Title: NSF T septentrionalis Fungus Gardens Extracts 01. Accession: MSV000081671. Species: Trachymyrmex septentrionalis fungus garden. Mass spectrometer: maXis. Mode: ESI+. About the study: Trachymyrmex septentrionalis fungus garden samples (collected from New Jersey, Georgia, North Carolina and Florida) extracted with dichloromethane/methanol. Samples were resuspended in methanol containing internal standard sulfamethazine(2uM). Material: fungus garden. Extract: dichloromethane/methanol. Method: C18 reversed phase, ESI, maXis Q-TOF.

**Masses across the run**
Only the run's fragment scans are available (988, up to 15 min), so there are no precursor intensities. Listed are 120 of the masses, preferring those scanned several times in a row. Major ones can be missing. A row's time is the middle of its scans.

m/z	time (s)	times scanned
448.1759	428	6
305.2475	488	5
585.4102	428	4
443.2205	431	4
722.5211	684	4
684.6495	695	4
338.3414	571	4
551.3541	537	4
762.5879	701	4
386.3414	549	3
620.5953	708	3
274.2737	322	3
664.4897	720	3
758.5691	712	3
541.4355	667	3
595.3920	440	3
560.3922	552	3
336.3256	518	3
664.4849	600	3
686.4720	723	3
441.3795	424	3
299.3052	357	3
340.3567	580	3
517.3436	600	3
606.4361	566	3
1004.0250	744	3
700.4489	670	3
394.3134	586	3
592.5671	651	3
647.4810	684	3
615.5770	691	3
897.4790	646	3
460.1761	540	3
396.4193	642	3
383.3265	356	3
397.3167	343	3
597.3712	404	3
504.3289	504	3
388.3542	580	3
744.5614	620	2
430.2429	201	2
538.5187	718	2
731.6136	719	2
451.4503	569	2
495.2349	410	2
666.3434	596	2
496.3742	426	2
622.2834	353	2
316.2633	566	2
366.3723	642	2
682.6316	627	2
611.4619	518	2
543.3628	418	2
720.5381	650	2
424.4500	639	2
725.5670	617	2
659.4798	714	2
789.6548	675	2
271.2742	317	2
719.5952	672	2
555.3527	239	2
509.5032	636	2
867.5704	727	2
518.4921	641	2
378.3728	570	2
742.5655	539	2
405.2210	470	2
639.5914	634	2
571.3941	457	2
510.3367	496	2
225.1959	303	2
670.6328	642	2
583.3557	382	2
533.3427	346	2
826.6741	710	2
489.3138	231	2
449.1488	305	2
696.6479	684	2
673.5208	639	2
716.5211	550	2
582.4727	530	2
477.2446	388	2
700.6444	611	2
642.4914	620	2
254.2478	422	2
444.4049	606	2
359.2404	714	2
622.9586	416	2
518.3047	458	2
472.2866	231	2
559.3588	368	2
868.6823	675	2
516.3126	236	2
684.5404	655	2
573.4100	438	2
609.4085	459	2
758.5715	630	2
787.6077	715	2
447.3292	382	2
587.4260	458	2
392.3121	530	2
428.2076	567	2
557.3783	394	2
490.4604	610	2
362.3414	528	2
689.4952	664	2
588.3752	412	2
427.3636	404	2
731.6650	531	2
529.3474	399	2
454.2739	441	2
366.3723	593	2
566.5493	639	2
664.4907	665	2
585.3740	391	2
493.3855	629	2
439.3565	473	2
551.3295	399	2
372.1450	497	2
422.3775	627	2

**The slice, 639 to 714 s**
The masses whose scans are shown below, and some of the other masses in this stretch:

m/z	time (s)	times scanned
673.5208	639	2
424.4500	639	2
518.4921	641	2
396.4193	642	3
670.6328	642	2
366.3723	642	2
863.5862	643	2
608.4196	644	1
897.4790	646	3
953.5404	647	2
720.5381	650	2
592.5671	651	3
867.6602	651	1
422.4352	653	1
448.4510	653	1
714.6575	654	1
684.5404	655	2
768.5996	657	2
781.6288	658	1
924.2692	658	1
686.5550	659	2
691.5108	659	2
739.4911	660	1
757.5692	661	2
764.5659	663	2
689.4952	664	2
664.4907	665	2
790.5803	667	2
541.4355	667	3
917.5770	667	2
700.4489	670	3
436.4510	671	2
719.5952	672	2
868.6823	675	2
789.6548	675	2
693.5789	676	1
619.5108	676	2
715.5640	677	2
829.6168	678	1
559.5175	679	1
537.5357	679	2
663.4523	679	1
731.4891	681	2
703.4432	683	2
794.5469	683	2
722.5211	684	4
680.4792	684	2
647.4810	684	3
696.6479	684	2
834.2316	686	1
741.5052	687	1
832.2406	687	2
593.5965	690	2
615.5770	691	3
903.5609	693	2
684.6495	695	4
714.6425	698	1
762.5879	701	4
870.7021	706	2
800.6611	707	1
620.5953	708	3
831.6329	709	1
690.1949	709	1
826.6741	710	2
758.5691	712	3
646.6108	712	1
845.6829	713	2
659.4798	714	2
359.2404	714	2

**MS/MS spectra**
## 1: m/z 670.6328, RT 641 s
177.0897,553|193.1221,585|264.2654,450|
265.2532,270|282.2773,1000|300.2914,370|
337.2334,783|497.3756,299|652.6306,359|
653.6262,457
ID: Tentative composition C41H84NO5+.

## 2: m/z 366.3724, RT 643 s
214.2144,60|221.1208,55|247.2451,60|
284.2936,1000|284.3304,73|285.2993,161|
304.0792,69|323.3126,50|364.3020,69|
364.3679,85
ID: Likely formula C24H47NO ([M+H]+, ion C24H48NO+). This scan alone may not settle the call.
Ranked candidates for C24H47NO [M+H]+:
  N-cyclohexyloctadecanamide, CCCCCCCCCCCCCCCCCC(=O)NC1CCCCC1: 0.23
  not listed: 0.77
Fragment ions:
  284.2936 C18H38NO+ (loss of C6H10)
  284.3304 C19H42N+ (loss of C5H6O)

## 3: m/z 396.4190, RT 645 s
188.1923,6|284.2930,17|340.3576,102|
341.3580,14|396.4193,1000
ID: Likely formula C26H53NO ([M+H]+, ion C26H54NO+). This scan alone may not settle the call.
Ranked candidates for C26H53NO [M+H]+:
  N,N-dibutyloctadecanamide, CCCCCCCCCCCCCCCCCC(=O)N(CCCC)CCCC: 0.17
  N,N-bis(2-methylpropyl)octadecanamide, CCCCCCCCCCCCCCCCCC(=O)N(CC(C)C)CC(C)C: 0.07
  16-methyl-N-octylheptadecanamide, CCCCCCCCNC(=O)CCCCCCCCCCCCCCC(C)C: 0.03
  not listed: 0.73
Fragment ions:
  340.3576 C22H46NO+ (loss of C4H8)
  396.4193 C26H54NO+ precursor

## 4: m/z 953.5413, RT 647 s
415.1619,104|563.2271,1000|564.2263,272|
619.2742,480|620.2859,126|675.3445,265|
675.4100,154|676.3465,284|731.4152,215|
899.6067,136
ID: Tentative composition C56H74N4NaO8+. Another ion of the same compound would help confirm this.
Fragment ions:
  564.2263 C35H31N3NaO3+
  620.2859 C39H39N3NaO3+

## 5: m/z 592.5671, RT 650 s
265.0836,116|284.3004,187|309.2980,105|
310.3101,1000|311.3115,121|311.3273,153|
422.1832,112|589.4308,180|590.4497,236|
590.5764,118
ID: Tentative composition C38H74NO3+. Much of the strong signal is not assigned to this ion.

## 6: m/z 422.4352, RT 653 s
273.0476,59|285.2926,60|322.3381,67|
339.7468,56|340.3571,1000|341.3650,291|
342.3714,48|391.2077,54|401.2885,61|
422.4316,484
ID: Likely formula C28H55NO ([M+H]+, ion C28H56NO+).
Ranked candidates for C28H55NO [M+H]+:
  N-cyclohexyldocosanamide, CCCCCCCCCCCCCCCCCCCCCC(=O)NC1CCCCC1: 0.31
  not listed: 0.69
Fragment ions:
  340.3571 C22H46NO+ (loss of C6H10)
  342.3714 C22H48NO+ (loss of C6H8)
  422.4316 C28H56NO+ precursor

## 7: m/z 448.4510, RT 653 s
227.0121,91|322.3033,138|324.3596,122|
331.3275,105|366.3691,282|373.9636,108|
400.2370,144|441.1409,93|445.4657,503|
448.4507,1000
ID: Tentative composition C30H58NO+. This scan alone may not settle the call.

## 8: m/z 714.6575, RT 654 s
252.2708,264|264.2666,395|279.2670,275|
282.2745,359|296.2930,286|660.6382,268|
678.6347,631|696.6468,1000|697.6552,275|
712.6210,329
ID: Tentative composition C43H88NO6+. This scan alone may not settle the call.

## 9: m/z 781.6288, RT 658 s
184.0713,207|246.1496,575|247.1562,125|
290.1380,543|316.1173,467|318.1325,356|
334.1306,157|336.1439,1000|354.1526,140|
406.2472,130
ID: Tentative composition C45H85N2O8+. Another ion of the same compound would help confirm this.
Fragment ions:
  246.1496 C15H20NO2+
  247.1562 C15H21NO2+•
  290.1380 C16H20NO4+
  316.1173 C17H18NO5+
  318.1325 C17H20NO5+
  336.1439 C17H22NO6+
  406.2472 C22H34N2O5+•

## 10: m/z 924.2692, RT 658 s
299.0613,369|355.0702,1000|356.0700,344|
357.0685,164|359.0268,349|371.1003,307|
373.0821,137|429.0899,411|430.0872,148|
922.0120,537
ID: Reads as siloxane background ion.

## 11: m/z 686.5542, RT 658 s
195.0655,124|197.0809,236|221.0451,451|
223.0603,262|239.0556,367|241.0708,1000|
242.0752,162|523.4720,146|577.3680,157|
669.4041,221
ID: Tentative composition C39H76NO8+. This scan alone may not settle the call.
Fragment ions:
  195.0655 C10H11O4+
  197.0809 C10H13O4+
  221.0451 C11H9O5+
  223.0603 C11H11O5+
  239.0556 C11H11O6+
  241.0708 C11H13O6+
  523.4720 C33H63O4+ (loss of C6H13NO4)

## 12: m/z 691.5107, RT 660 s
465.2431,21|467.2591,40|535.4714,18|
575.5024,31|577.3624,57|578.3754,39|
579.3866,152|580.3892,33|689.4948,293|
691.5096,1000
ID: Tentative composition C39H72NaO8+. Another ion of the same compound would help confirm this.

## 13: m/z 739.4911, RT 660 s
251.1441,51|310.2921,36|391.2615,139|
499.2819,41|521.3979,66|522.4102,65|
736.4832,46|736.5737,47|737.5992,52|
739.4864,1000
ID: Tentative composition C41H72O9P+. Another ion of the same compound would help confirm this.

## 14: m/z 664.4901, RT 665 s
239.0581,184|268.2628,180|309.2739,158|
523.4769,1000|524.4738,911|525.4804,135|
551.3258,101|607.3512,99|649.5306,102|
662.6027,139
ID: Ion formula C35H71NO8P+; adduct and structure open.

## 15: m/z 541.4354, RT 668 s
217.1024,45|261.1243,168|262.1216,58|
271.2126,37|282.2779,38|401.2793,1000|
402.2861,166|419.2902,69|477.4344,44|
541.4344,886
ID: Tentative composition C30H63NaO4P+. This scan alone may not settle the call.
Fragment ions:
  401.2793 C20H43NaO4P+ (loss of C10H20)
  541.4344 C30H63NaO4P+ precursor

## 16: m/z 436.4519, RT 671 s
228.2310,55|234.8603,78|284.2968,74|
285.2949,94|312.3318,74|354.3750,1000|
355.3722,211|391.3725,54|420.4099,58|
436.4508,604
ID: Ion formula C29H58NO+; adduct and structure open. This scan alone may not settle the call.

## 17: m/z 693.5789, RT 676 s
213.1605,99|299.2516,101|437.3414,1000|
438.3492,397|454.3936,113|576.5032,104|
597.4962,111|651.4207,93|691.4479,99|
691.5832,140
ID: Tentative composition C46H77O4+. This scan alone may not settle the call.
Fragment ions:
  437.3414 C30H45O2+
  438.3492 C30H46O2+•

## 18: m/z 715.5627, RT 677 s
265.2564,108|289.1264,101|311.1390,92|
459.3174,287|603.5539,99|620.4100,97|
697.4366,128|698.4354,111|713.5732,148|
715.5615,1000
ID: Tentative composition C46H76NaO4+. This scan alone may not settle the call.

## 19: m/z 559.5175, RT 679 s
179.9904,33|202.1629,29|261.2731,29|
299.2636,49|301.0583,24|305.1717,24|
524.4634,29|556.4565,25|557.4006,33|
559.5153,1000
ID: Ion formula C34H68N2NaO2+; adduct and structure open. Another ion of the same compound would help confirm this.

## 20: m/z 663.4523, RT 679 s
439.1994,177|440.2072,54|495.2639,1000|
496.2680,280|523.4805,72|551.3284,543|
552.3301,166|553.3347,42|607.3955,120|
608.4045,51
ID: Level 2: Tris(2,4-di-tert-butylphenyl)phosphate | C42H63O4P | [M+H]+ | CC(C)(C)c1ccc(OP(=O)(Oc2ccc(C(C)(C)C)cc2C(C)(C)C)Oc2ccc(C(C)(C)C)cc2C(C)(C)C)c(C(C)(C)C)c1.
Fragment ions:
  495.2639 C30H40O4P+ (loss of C12H24)
  551.3284 C34H48O4P+ (loss of C8H16)

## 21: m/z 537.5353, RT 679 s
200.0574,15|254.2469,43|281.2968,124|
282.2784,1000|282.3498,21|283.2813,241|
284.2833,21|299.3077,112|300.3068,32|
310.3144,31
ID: Tentatively N-[2-(hexadecanoylamino)ethyl]hexadecanamide, CCCCCCCCCCCCCCCC(=O)NCCNC(=O)CCCCCCCCCCCCCCC or a related isomer (C34H68N2O2, [M+H]+). This scan alone may not settle the call.
Fragment ions:
  254.2469 C16H32NO+
  282.2784 C18H36NO+

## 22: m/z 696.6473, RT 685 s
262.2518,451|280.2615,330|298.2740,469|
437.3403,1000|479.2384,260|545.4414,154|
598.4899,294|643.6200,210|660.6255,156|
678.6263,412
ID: Tentative composition C43H86NO5+. Much of the strong signal is not assigned to this ion.

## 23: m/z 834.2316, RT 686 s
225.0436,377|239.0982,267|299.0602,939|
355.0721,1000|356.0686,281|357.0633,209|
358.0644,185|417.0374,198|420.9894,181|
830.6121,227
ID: Reads as siloxane background ion. This scan alone may not settle the call.

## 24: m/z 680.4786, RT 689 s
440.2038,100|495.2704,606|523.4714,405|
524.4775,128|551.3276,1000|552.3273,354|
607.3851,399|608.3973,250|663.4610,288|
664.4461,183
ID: Comes out with scan 20, and together they fit one molecule, C42H63O4P, as [M+H]+ there and [M+NH4]+ here. Tentatively Tris(2,4-di-tert-butylphenyl)phosphate, CC(C)(C)c1ccc(OP(=O)(Oc2ccc(C(C)(C)C)cc2C(C)(C)C)Oc2ccc(C(C)(C)C)cc2C(C)(C)C)c(C(C)(C)C)c1 or a related isomer (C42H63O4P, [M+NH4]+).

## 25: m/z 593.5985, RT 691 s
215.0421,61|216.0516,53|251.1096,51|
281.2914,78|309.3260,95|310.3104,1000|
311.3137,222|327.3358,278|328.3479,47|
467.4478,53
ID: Likely formula C38H76N2O2 ([M+H]+, ion C38H77N2O2+). This scan alone may not settle the call.
Ranked candidates for C38H76N2O2 [M+H]+:
  CCCCCCCCCCCCCCCCCC(=O)NCCNC(=O)CCCCCCCCCCCCCCCCC: 0.35
  CC(C)CCCCCCCCCCCCCCC(=O)NCCNC(=O)CCCCCCCCCCCCCCC(C)C: 0.04
  not listed: 0.61
Fragment ions:
  309.3260 C20H41N2+
  310.3104 C20H40NO+
  327.3358 C20H43N2O+

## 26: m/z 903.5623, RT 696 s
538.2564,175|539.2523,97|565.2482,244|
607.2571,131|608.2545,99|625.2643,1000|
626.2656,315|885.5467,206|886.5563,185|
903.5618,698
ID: Reads as siloxane background ion. This scan alone may not settle the call.

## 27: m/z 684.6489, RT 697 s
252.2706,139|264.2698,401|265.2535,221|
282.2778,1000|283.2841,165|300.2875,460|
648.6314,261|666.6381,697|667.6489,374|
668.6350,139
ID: A weak lead: Cer 42:0;O4, C42H85NO5, [M+H]+.
Fragment ions:
  265.2535 C18H33O+
  282.2778 C18H36NO+
  648.6314 C42H82NO3+ (loss of 2 H2O)
  666.6381 C42H84NO4+ (loss of H2O)

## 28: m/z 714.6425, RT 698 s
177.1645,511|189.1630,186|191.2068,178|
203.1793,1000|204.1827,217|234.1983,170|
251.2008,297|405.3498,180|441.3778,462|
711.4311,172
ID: Tentative composition C46H84NO4+. This scan alone may not settle the call.

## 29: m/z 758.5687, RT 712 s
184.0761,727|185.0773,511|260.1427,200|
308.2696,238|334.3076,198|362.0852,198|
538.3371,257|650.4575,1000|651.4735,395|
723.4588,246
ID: Ion formula C42H81NO8P+; adduct and structure open. This scan alone may not settle the call.

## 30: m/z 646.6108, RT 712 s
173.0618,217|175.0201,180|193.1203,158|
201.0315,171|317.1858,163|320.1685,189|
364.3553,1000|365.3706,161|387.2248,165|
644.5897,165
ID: Tentative composition C42H80NO3+. This scan alone may not settle the call. Much of the strong signal is not assigned to this ion.

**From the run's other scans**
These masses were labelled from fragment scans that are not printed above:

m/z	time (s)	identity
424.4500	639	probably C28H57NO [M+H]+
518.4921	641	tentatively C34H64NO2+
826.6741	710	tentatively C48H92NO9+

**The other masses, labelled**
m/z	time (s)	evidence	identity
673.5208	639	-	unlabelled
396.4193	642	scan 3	probably C26H53NO [M+H]+
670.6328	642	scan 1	tentatively C41H84NO5+
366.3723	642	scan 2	probably C24H47NO [M+H]+
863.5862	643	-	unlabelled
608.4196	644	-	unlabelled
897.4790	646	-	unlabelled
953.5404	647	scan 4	tentatively C56H74N4NaO8+
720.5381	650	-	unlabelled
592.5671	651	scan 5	tentatively C38H74NO3+ (the spectrum may be mixed)
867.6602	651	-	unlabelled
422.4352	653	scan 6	probably C28H55NO [M+H]+
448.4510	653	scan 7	tentatively C30H58NO+
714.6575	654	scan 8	tentatively C43H88NO6+
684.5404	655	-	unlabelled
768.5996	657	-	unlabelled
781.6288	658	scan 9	tentatively C45H85N2O8+
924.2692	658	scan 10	probably a siloxane background ion
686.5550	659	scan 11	tentatively C39H76NO8+
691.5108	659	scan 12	tentatively C39H72NaO8+
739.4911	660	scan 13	tentatively C41H72O9P+
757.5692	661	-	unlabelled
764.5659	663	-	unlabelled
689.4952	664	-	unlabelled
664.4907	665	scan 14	probably C35H71NO8P+
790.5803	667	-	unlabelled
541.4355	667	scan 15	tentatively C30H63NaO4P+
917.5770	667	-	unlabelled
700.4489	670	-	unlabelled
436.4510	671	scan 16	probably C29H58NO+
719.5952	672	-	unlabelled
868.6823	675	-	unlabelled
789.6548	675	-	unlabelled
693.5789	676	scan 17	tentatively C46H77O4+
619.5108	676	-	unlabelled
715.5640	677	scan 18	tentatively C46H76NaO4+
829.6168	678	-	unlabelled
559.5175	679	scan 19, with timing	probably [M+Na]+ of the molecule that gives 537.5357 (tentatively N-[2-(hexadecanoylamino)ethyl]hexadecanamide or an isomer), usually a lab contaminant
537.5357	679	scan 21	tentatively N-[2-(hexadecanoylamino)ethyl]hexadecanamide or an isomer, C34H68N2O2 [M+H]+, usually a lab contaminant
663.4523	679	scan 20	putatively Tris(2,4-di-tert-butylphenyl)phosphate, C42H63O4P [M+H]+, usually a lab contaminant
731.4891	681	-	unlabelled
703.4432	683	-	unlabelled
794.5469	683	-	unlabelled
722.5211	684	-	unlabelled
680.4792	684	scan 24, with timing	probably [M+NH4]+ of the molecule that gives 663.4523 (putatively Tris(2,4-di-tert-butylphenyl)phosphate), usually a lab contaminant
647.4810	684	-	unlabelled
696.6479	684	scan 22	tentatively C43H86NO5+ (the spectrum may be mixed)
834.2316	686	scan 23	probably a siloxane background ion
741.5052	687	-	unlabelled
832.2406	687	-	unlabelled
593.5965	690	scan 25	probably C38H76N2O2 [M+H]+
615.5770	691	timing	probably [M+Na]+ of the molecule that gives 593.5965 (C38H76N2O2)
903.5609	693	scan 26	probably a siloxane background ion
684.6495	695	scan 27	tentatively Cer 42:0;O4, C42H85NO5 [M+H]+
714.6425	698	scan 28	tentatively C46H84NO4+
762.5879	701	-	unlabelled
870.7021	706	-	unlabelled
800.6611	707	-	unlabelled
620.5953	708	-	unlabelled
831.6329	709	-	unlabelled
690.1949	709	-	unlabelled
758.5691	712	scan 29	probably C42H81NO8P+
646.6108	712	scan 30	tentatively C42H80NO3+ (the spectrum may be mixed)
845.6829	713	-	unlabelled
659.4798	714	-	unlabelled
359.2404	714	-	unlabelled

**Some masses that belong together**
- At 679 s, 2 masses probably come from one molecule, tentatively N-[2-(hexadecanoylamino)ethyl]hexadecanamide or an isomer (C34H68N2O2), usually a lab contaminant: 537.5357 [M+H]+ and 559.5175 [M+Na]+.
- At 679 s, 2 masses probably come from one molecule, putatively Tris(2,4-di-tert-butylphenyl)phosphate (C42H63O4P), usually a lab contaminant: 663.4523 [M+H]+ and 680.4792 [M+NH4]+.
- At 690 s, 2 masses probably come from one molecule, C38H76N2O2: 593.5965 [M+H]+ and 615.5770 [M+Na]+.